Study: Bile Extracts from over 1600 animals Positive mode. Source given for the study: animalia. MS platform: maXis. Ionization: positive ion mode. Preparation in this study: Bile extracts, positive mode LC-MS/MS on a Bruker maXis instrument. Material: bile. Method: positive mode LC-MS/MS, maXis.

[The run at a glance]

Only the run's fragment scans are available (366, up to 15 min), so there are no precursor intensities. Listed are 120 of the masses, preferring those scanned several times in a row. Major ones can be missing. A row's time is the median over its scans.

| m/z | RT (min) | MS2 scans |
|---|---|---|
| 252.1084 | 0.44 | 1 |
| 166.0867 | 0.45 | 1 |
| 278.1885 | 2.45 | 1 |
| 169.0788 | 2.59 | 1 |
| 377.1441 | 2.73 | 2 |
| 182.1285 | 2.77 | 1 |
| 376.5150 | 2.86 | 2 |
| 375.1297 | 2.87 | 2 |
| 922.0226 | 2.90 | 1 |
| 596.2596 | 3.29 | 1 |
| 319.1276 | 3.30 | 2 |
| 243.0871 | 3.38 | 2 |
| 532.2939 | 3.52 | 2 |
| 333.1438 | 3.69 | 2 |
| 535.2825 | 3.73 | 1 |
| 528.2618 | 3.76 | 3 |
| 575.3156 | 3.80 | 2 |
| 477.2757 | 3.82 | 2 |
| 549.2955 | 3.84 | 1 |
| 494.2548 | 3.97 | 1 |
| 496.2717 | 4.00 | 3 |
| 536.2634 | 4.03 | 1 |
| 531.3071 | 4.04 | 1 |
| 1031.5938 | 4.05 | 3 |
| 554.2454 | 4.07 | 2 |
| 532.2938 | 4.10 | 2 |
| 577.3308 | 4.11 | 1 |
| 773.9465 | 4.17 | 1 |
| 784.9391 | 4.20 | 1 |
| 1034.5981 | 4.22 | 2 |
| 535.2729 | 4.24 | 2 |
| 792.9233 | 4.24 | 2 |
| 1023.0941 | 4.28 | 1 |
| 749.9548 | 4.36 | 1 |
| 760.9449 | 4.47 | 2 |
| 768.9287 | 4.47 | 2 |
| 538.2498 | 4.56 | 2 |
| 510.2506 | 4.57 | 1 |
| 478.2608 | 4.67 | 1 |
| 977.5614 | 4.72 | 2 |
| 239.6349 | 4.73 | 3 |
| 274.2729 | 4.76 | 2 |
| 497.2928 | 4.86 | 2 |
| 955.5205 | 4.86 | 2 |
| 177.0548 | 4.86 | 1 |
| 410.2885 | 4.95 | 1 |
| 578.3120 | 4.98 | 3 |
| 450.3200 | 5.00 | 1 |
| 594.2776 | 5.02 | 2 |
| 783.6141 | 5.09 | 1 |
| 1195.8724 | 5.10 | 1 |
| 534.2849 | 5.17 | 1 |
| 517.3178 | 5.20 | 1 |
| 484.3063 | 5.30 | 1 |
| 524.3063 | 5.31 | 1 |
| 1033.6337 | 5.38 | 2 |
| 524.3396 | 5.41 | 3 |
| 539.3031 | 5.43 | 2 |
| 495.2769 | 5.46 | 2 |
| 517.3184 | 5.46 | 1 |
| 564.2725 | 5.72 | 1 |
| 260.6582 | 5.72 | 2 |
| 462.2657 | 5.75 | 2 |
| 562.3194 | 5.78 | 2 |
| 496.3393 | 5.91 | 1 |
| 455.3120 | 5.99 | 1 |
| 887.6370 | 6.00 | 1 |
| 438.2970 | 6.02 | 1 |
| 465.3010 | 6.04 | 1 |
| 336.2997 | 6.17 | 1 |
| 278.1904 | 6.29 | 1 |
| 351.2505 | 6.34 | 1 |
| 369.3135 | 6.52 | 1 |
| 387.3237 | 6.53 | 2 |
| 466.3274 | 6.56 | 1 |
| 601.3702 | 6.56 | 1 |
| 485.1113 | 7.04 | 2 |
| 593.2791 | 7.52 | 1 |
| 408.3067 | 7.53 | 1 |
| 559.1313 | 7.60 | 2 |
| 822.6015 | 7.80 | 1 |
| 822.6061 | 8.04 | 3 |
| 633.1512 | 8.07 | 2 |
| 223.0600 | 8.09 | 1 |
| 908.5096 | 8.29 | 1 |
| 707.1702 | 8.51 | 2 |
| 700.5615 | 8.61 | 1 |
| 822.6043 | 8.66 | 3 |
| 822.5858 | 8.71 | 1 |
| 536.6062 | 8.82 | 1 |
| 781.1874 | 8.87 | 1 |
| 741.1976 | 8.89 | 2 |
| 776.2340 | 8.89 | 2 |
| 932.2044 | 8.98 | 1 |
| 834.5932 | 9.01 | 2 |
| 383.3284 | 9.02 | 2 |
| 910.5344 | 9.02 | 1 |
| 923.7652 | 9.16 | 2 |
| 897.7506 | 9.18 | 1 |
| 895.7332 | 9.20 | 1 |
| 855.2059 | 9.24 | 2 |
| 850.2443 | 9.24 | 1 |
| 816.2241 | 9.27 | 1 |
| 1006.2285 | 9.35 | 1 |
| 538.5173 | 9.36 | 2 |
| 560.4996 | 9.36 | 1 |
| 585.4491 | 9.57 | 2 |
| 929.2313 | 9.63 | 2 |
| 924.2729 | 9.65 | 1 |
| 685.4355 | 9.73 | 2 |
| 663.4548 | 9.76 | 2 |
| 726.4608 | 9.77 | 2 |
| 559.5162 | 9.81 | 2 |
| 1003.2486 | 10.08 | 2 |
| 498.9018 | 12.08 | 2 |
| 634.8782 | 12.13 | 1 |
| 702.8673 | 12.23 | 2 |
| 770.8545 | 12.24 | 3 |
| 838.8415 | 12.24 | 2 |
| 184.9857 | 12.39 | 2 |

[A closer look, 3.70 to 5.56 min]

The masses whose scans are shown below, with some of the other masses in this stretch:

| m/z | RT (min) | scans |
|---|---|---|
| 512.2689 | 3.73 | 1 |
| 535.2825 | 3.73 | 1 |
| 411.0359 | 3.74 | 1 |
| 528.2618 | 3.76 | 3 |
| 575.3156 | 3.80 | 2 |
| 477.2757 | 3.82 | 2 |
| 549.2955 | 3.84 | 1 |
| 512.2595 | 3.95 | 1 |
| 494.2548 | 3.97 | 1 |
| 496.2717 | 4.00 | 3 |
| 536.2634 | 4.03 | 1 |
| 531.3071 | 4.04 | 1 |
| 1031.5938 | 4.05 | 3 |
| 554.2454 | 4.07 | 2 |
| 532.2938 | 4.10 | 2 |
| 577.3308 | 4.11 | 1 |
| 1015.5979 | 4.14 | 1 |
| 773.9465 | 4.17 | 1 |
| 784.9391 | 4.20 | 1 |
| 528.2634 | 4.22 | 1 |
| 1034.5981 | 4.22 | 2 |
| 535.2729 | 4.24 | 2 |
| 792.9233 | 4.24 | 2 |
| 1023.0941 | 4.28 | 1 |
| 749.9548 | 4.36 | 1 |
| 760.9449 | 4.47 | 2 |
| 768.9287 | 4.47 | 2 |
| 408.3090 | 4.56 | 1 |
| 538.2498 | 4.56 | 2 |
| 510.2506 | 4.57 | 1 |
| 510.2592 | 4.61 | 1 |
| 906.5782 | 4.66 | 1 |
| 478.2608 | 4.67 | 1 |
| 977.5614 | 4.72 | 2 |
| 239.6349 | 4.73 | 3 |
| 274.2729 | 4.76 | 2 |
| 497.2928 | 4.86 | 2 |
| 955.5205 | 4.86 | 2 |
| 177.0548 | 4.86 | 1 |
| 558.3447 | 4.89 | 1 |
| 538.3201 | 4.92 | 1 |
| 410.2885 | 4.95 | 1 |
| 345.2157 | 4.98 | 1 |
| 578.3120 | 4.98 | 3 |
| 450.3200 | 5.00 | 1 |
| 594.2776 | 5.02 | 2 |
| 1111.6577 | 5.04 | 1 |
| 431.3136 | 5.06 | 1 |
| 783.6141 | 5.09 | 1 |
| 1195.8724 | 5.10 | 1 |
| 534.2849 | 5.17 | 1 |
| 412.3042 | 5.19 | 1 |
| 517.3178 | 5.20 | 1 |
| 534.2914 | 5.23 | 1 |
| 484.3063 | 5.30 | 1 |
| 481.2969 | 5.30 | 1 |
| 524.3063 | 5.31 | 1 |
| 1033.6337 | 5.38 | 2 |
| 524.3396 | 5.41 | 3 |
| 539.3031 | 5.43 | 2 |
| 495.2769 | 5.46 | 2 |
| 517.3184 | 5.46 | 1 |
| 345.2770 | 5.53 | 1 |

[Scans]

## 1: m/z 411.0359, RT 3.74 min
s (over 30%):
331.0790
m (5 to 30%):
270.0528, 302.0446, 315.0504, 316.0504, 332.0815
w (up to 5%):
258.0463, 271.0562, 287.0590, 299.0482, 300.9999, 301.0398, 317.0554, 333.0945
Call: Tentatively Rhamnazin 3-O-sulfate, COc1cc(O)c2c(=O)c(OS(=O)(=O)O)c(-c3ccc(O)c(OC)c3)oc2c1 or a related isomer (C17H14O10S, [M+H]+). (p = 0.50). Class: Flavonoids.
Assigned peaks: 331.0790 C17H15O7+

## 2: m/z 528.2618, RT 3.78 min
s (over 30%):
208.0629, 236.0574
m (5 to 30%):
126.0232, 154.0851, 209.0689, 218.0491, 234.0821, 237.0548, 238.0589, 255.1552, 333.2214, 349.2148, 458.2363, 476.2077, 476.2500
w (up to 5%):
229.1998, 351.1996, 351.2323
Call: Likely formula C26H41NO8S ([M+H]+, ion C26H42NO8S+). (p = 0.85). Class: Steroids and steroid derivatives. A better scan would help confirm this.
Assigned peaks: 126.0232 C2H8NO3S+; 154.0851 C8H12NO2+; 208.0629 C7H14NO4S+; 218.0491 C8H12NO4S+; 229.1998 C14H29S+; 237.0548 C15H9O3+; 333.2214 C24H29O+; 349.2148 C24H29O2+; 476.2077 C25H34NO6S+
Ranked candidates: CC(CCC(=O)NCCS(=O)(=O)O)C1CCC2C3C(O)CC4CC(O)CCC4(C)C3C(=O)C(=O)C12C as [M+H]+ (in silico) (0.10); CC(CCC(=O)OCCS(=O)(=O)O)C1CCC2C3C(=O)CC4CC(=O)CCC4(C)C3CC(=O)C12C as [M+NH4]+ (0.04); not listed (0.86)

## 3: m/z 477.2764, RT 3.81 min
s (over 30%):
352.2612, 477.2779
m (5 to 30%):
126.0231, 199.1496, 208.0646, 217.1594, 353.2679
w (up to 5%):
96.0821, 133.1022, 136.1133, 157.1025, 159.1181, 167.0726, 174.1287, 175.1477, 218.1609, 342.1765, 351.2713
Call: By mass alone: 136.1133 C9H14N+, 133.1022 C10H13+, 96.0821 C6H10N+. Formula candidates: C26H41N2O4S+, score 0.47. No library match.

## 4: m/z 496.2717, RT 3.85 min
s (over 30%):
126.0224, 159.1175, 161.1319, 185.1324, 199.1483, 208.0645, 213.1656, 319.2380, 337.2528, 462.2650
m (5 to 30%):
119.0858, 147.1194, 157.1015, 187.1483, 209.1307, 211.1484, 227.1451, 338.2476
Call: Ion formula C26H42NO6S+; adduct and structure open. (p = 0.97). Class: Steroids and steroid derivatives. A better scan would help confirm this.
Assigned peaks: 119.0858 C9H11+; 126.0224 C2H8NO3S+; 147.1194 C8H19S+; 157.1015 C12H13+; 159.1175 C12H15+; 161.1319 C12H17+; 185.1324 C14H17+; 187.1483 C14H19+; 199.1483 C15H19+; 208.0645 C7H14NO4S+; 209.1307 C16H17+; 211.1484 C16H19+; 338.2476 C23H32NO+

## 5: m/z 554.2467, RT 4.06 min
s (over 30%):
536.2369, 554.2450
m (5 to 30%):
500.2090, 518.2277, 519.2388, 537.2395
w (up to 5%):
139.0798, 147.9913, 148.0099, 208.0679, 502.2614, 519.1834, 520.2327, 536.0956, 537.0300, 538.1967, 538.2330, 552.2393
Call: Mass differences fit H2O to 536.2369, 2 H2O to 518.2277. Formula candidates: C27H37N3NaO8+, score 0.29; C27H35F3N3O6+, score 0.11. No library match.

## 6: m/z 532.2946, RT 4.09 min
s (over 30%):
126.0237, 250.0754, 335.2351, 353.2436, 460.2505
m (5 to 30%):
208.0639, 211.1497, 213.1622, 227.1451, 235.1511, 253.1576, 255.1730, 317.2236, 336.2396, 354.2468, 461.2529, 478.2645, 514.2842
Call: Tentatively CC(CCC(=O)NCCS(=O)(=O)O)C1CCC2C3C(O)CC4C(O)C(O)CCC4(C)C3CC(O)C12C or a related isomer (C26H45NO8S, [M+H]+). (p = 0.50). Class: Steroids and steroid derivatives.
Assigned peaks: 208.0639 C7H14NO4S+; 213.1622 C16H21+; 235.1511 C15H23S+; 250.0754 C9H16NO5S+; 253.1576 C18H21O+; 255.1730 C18H23O+; 317.2236 C24H29+; 335.2351 C24H31O+; 460.2505 C26H38NO4S+; 478.2645 C26H40NO5S+; 514.2842 C26H44NO7S+

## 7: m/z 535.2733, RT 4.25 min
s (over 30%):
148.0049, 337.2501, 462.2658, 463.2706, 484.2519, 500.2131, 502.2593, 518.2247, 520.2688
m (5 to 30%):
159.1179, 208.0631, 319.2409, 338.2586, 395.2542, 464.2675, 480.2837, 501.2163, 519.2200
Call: Ion formula probably C27H44NaO7S+. This ion alone may not settle the call.

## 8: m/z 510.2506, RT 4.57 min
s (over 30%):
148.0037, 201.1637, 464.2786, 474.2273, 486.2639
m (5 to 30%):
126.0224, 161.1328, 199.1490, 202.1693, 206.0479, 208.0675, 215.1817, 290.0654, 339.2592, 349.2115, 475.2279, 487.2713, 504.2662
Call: By mass alone: 161.1328 C12H17+. No formula scored well. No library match.

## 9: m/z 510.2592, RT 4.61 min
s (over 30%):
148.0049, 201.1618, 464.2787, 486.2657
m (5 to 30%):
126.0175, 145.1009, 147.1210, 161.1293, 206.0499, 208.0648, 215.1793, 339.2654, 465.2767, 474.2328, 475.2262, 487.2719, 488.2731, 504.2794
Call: Ion formula probably C26H42KNNaO5+. This ion alone may not settle the call.

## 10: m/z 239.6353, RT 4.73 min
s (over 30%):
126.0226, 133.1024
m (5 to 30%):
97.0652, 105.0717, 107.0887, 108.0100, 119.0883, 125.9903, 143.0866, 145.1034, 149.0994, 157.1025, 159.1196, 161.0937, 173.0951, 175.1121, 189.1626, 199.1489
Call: No formula scored well. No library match.

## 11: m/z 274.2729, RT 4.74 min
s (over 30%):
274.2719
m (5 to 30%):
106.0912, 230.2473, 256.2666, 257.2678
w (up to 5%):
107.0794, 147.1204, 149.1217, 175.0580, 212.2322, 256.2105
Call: Ion formula C16H36NO2+; adduct and structure open. A better scan would help confirm this.

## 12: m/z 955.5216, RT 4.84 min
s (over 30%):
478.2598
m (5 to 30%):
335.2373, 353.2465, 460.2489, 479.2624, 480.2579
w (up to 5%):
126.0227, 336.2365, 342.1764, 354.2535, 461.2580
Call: Ion formula probably C52H79N2O10S2+. This ion alone may not settle the call. (p = 0.78)

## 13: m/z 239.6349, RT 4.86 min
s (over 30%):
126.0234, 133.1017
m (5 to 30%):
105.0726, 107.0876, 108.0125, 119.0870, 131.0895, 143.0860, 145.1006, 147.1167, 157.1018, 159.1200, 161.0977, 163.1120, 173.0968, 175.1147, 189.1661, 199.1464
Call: No formula scored well. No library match.

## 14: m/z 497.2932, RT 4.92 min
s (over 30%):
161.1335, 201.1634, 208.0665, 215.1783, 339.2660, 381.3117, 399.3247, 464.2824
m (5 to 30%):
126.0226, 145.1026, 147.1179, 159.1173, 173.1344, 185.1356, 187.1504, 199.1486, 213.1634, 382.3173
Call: Ion formula C27H45O6S+; adduct and structure open. (p = 0.95). Class: Steroids and steroid derivatives.
Assigned peaks: 145.1026 C11H13+; 147.1179 C11H15+; 159.1173 C12H15+; 161.1335 C12H17+; 173.1344 C10H21S+; 185.1356 C11H21S+; 187.1504 C11H23S+; 199.1486 C15H19+; 201.1634 C15H21+; 213.1634 C16H21+; 215.1783 C16H23+; 339.2660 C24H35O+; 399.3247 C27H43O2+

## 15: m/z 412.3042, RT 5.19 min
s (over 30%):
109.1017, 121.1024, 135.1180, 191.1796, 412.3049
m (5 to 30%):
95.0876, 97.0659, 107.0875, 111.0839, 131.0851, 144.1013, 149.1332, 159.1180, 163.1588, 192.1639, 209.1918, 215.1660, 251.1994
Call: A weak lead: CAR 16:2;O, C23H41NO5, [M+H]+. (p = 0.57).
Assigned peaks: 97.0659 C6H9O+; 109.1017 C8H13+; 121.1024 C9H13+; 131.0851 C10H11+; 135.1180 C10H15+; 144.1013 C7H14NO2+; 149.1332 C11H17+; 159.1180 C12H15+; 191.1796 C14H23+; 209.1918 C14H25O+; 215.1660 C12H23O3+; 251.1994 C16H27O2+; 412.3049 precursor

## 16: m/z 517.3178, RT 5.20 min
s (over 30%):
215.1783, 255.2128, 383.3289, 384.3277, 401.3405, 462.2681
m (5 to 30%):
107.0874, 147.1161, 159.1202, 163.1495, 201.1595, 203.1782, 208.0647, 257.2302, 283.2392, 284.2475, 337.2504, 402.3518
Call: Ion formula C27H49O7S+; adduct and structure open. A better scan would help confirm this. Some main peaks are unassigned, so the spectrum may be mixed.

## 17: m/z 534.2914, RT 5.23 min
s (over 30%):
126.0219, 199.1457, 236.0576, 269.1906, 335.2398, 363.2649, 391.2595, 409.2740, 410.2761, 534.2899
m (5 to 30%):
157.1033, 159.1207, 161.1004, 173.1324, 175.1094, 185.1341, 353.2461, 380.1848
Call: Ion formula probably C29H44NO6S+. (p = 0.54).
Assigned peaks: 126.0219 C2H8NO3S+; 157.1033 C9H17S+; 159.1207 C9H19S+; 161.1004 C8H17OS+; 173.1324 C13H17+; 269.1906 C19H25O+; 353.2461 C24H33O2+; 363.2649 C26H35O+; 391.2595 C27H35O2+; 534.2899 precursor

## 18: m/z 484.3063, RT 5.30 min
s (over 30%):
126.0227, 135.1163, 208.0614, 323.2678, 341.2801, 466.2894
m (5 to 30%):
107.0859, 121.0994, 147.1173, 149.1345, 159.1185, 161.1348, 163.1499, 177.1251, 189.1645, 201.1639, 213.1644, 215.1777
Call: Tentatively Taurolithocholic acid, CC(CCC(=O)NCCS(=O)(=O)O)C1CCC2C3CCC4CC(O)CCC4(C)C3CCC12C (C26H45NO5S, [M+H]+). (p = 0.56). Class: Steroids and steroid derivatives.
Assigned peaks: 107.0859 C8H11+; 126.0227 C2H8NO3S+; 135.1163 C10H15+; 147.1173 C11H15+; 161.1348 C9H21S+; 189.1645 C14H21+; 201.1639 C15H21+; 208.0614 C10H10NO4+; 213.1644 C16H21+; 215.1777 C16H23+
Ranked candidates for C26H45NO5S [M+H]+: Taurolithocholic acid, CC(CCC(=O)NCCS(=O)(=O)O)C1CCC2C3CCC4CC(O)CCC4(C)C3CCC12C (0.56); CC(CCC(=O)NCCS(=O)(=O)O)C1CCC2C3CCC4CC(O)CCC4(C)C3CC(C)C12 (0.04); not listed (0.40)

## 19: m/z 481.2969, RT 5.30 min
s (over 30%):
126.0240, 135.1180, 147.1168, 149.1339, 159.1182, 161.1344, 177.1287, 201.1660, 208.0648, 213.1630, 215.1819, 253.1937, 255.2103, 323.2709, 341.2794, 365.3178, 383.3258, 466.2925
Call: Likely formula C27H48O7S ([M+H-2H2O]+, ion C27H45O5S+). (p = 0.77). Class: Steroids and steroid derivatives. A better scan would help confirm this.
Assigned peaks: 135.1180 C10H15+; 147.1168 C11H15+; 149.1339 C11H17+; 159.1182 C12H15+; 161.1344 C9H21S+; 177.1287 C12H17O+; 201.1660 C12H25S+; 213.1630 C16H21+; 215.1819 C13H27S+; 253.1937 C19H25+; 255.2103 C19H27+; 323.2709 C24H35+

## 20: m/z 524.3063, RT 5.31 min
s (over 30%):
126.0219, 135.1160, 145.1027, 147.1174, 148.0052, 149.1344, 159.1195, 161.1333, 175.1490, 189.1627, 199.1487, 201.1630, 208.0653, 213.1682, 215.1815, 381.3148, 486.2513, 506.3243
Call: By mass alone: 161.1333 C12H17+, 147.1174 C11H15+. No formula scored well. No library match.

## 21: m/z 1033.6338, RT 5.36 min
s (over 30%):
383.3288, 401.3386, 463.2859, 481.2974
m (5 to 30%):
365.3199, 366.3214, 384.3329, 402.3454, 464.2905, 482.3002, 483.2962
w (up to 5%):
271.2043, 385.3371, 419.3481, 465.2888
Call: Comes out with scan 19, and together they fit one molecule, C27H48O7S, as [M+H-2H2O]+ there and [2M+H]+ here. So this ion is probably C54H97O14S2+.
Assigned peaks: 365.3199 C27H41+; 383.3288 C27H43O+; 401.3386 C27H45O2+

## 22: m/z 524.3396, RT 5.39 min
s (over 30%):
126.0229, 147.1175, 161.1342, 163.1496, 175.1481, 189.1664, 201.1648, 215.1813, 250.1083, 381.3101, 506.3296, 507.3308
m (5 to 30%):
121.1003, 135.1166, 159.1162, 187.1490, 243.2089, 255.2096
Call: Tentatively 3alpha,7alpha-dihydroxy-5beta-cholestan-26-oyl taurine, CC(CCCC(C)C1CCC2C3C(O)CC4CC(O)CCC4(C)C3CCC12C)C(=O)NCCS(=O)(=O)O or a related isomer (C29H51NO6S, [M+H-H2O]+). (p = 0.51). Class: Steroids and steroid derivatives.
Assigned peaks: 121.1003 C9H13+; 126.0229 C2H8NO3S+; 135.1166 C10H15+; 147.1175 C11H15+; 159.1162 C12H15+; 163.1496 C12H19+; 175.1481 C13H19+; 187.1490 C14H19+; 189.1664 C11H25S+; 201.1648 C15H21+; 243.2089 C18H27+; 250.1083 C13H16NO4+; 255.2096 C19H27+; 506.3296 C29H48NO4S+
Ranked candidates for C29H51NO6S [M+H-H2O]+: 3alpha,7alpha-dihydroxy-5beta-cholestan-26-oyl taurine, CC(CCCC(C)C1CCC2C3C(O)CC4CC(O)CCC4(C)C3CCC12C)C(=O)NCCS(=O)(=O)O (0.41); not listed (0.59)

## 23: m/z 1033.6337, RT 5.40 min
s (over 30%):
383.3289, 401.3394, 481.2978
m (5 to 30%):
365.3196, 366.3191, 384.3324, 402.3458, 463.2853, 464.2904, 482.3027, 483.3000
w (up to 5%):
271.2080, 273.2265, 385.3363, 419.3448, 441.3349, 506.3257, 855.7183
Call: Comes out with scan 19, and together they fit one molecule, C27H48O7S, as [M+H-2H2O]+ there and [2M+H]+ here. The ion is then C54H97O14S2+.
Assigned peaks: 365.3196 C27H41+; 383.3289 C27H43O+; 401.3394 C27H45O2+

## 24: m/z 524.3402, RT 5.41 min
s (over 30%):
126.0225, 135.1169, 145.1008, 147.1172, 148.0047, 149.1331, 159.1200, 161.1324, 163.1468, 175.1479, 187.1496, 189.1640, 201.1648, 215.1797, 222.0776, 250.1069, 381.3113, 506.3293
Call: Tentatively 3alpha,7alpha-dihydroxy-5beta-cholestan-26-oyl taurine, CC(CCCC(C)C1CCC2C3C(O)CC4CC(O)CCC4(C)C3CCC12C)C(=O)NCCS(=O)(=O)O or a related isomer (C29H51NO6S, [M+H-H2O]+). (p = 0.51). Class: Steroids and steroid derivatives.
Assigned peaks: 126.0225 C2H8NO3S+; 135.1169 C10H15+; 145.1008 C11H13+; 147.1172 C11H15+; 149.1331 C11H17+; 159.1200 C9H19S+; 161.1324 C12H17+; 163.1468 C12H19+; 175.1479 C13H19+; 187.1496 C14H19+; 189.1640 C14H21+; 201.1648 C15H21+; 215.1797 C16H23+; 250.1069 C13H16NO4+; 506.3293 C29H48NO4S+
Ranked candidates for C29H51NO6S [M+H-H2O]+: 3alpha,7alpha-dihydroxy-5beta-cholestan-26-oyl taurine, CC(CCCC(C)C1CCC2C3C(O)CC4CC(O)CCC4(C)C3CCC12C)C(=O)NCCS(=O)(=O)O (0.41); not listed (0.59)

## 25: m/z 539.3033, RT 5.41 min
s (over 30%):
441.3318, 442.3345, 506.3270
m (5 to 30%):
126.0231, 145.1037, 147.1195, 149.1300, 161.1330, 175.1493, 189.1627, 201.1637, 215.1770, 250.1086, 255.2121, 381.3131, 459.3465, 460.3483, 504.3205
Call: Likely formula C27H48O7S ([M+Na]+, ion C27H48NaO7S+). (p = 0.90). Class: Steroids and steroid derivatives.
Assigned peaks: 145.1037 C8H17S+; 147.1195 C8H19S+; 161.1330 C12H17+; 175.1493 C13H19+; 201.1637 C15H21+; 441.3318 C27H46NaO3+; 459.3465 C27H48NaO4+

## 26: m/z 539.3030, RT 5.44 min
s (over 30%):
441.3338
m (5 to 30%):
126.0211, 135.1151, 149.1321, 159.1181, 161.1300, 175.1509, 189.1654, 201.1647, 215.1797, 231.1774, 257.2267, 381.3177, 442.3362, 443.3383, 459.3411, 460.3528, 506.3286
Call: Likely formula C27H48O7S ([M+Na]+, ion C27H48NaO7S+). (p = 0.88). Class: Steroids and steroid derivatives.
Assigned peaks: 149.1321 C11H17+; 159.1181 C12H15+; 175.1509 C10H23S+; 201.1647 C15H21+; 215.1797 C16H23+; 231.1774 C13H27OS+; 257.2267 C19H29+; 441.3338 C27H46NaO3+; 459.3411 C27H48NaO4+

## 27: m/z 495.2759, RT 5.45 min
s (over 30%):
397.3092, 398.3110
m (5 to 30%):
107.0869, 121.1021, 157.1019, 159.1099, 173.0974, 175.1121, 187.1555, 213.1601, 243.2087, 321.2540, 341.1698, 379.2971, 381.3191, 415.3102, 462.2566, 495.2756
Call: Mass differences fit HPO3 to 415.3102. By mass alone: 157.1019 C12H13+, 121.1021 C9H13+, 107.0869 C8H11+. No formula scored well. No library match.

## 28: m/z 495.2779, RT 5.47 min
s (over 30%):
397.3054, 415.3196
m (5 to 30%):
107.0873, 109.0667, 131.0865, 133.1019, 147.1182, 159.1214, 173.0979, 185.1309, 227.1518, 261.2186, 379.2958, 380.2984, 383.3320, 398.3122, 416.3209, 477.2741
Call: Mass differences fit H3PO4 to 397.3054. By mass alone: 133.1019 C10H13+, 131.0865 C10H11+. No formula scored well. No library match.

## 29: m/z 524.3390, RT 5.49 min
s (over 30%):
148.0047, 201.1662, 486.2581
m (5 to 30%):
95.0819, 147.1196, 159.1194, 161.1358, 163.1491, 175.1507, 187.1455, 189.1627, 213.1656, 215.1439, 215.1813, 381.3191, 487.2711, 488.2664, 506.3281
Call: Ion formula probably C29H50NO5S+. (p = 0.80).
Assigned peaks: 147.1196 C8H19S+; 159.1194 C9H19S+; 161.1358 C9H21S+; 163.1491 C12H19+; 175.1507 C10H23S+; 189.1627 C14H21+; 201.1662 C12H25S+; 215.1439 C15H19O+; 506.3281 C29H48NO4S+

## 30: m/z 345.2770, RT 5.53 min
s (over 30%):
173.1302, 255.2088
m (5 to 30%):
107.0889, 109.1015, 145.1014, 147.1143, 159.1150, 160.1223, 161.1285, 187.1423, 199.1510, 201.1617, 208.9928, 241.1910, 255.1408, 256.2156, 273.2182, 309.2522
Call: Ion formula C23H37O2+; adduct and structure open. A better scan would help confirm this. Some main peaks are unassigned, so the spectrum may be mixed.

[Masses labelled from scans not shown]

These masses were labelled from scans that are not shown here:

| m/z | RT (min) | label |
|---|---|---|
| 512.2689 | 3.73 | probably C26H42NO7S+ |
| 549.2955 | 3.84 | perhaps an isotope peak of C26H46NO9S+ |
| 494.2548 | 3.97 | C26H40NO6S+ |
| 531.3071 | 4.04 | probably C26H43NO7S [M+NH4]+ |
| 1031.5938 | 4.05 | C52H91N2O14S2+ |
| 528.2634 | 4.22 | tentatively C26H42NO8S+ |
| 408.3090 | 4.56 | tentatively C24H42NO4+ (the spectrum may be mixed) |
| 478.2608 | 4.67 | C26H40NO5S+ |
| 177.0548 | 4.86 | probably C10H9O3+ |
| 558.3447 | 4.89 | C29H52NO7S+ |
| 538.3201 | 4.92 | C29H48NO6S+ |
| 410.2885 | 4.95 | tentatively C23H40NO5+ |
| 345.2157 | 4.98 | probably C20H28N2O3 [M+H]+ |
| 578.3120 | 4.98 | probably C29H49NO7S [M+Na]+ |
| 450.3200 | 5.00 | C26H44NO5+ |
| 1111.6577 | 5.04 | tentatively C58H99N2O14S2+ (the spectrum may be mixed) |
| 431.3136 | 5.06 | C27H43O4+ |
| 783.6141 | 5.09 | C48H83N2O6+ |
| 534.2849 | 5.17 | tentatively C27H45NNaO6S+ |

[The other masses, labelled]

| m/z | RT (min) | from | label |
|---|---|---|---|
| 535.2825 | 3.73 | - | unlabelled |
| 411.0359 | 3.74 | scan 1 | tentatively Rhamnazin 3-O-sulfate or an isomer, C17H14O10S [M+H]+ |
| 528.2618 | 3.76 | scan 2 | probably C26H41NO8S [M+H]+ |
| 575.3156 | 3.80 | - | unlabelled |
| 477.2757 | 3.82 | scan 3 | unlabelled |
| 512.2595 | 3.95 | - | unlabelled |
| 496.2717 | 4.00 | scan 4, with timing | probably [M+H-H2O]+ of the molecule that gives 531.3071 (C26H43NO7S) |
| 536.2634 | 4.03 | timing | probably [M+Na]+ of the molecule that gives 531.3071 (C26H43NO7S) |
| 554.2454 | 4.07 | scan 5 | unlabelled |
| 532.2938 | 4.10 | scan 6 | tentatively CC(CCC(=O)NCCS(=O)(=O)O)C1CCC2C3C(O)CC4C(O)C(O)CCC4(C)C3CC(O)C12C or an isomer, C26H45NO8S [M+H]+ |
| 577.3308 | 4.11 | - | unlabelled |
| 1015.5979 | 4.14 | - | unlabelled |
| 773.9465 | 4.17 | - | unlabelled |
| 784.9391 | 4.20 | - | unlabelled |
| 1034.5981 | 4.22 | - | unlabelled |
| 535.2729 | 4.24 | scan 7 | tentatively C27H44NaO7S+ |
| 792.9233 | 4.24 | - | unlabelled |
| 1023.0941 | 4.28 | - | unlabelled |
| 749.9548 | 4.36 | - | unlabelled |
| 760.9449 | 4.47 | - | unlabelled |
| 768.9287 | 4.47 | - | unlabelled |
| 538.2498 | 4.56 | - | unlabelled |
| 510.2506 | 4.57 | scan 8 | unlabelled |
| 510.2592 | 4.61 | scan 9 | tentatively C26H42KNNaO5+ |
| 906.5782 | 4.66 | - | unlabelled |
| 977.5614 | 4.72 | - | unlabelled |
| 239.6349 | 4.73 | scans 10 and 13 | unlabelled |
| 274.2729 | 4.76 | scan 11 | probably C16H36NO2+ |
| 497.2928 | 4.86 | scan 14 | C27H45O6S+ |
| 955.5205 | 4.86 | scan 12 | tentatively C52H79N2O10S2+ |
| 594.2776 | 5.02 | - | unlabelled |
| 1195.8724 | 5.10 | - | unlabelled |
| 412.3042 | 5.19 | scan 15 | tentatively CAR 16:2;O, C23H41NO5 [M+H]+ |
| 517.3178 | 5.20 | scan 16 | probably C27H49O7S+ (the spectrum may be mixed) |
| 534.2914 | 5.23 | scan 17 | tentatively C29H44NO6S+ |
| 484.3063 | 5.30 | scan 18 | tentatively Taurolithocholic acid, C26H45NO5S [M+H]+ |
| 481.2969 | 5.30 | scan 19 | probably C27H48O7S [M+H-2H2O]+ |
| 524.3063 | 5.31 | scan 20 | unlabelled |
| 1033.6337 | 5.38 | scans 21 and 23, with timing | probably [2M+H]+ of the molecule that gives 481.2969 (C27H48O7S) |
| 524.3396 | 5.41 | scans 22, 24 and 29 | tentatively 3alpha,7alpha-dihydroxy-5beta-cholestan-26-oyl taurine or an isomer, C29H51NO6S [M+H-H2O]+ |
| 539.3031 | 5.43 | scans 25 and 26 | probably C27H48O7S [M+Na]+ |
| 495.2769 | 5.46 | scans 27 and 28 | unlabelled |
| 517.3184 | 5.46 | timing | probably [M+H]+ of the molecule that gives 539.3031 (C27H48O7S) |
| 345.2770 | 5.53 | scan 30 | probably C23H37O2+ (the spectrum may be mixed) |

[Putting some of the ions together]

- At 4.04 min, 3 masses probably come from one molecule, C26H43NO7S: 531.3071 [M+NH4]+, 536.2634 [M+Na]+ and 496.2717 [M+H-H2O]+.
- At 5.30 min, 2 masses probably come from one molecule, C27H48O7S: 481.2969 [M+H-2H2O]+ and 1033.6337 [2M+H]+.
- At 5.43 min, 2 masses probably come from one molecule, C27H48O7S: 539.3031 [M+Na]+ and 517.3184 [M+H]+.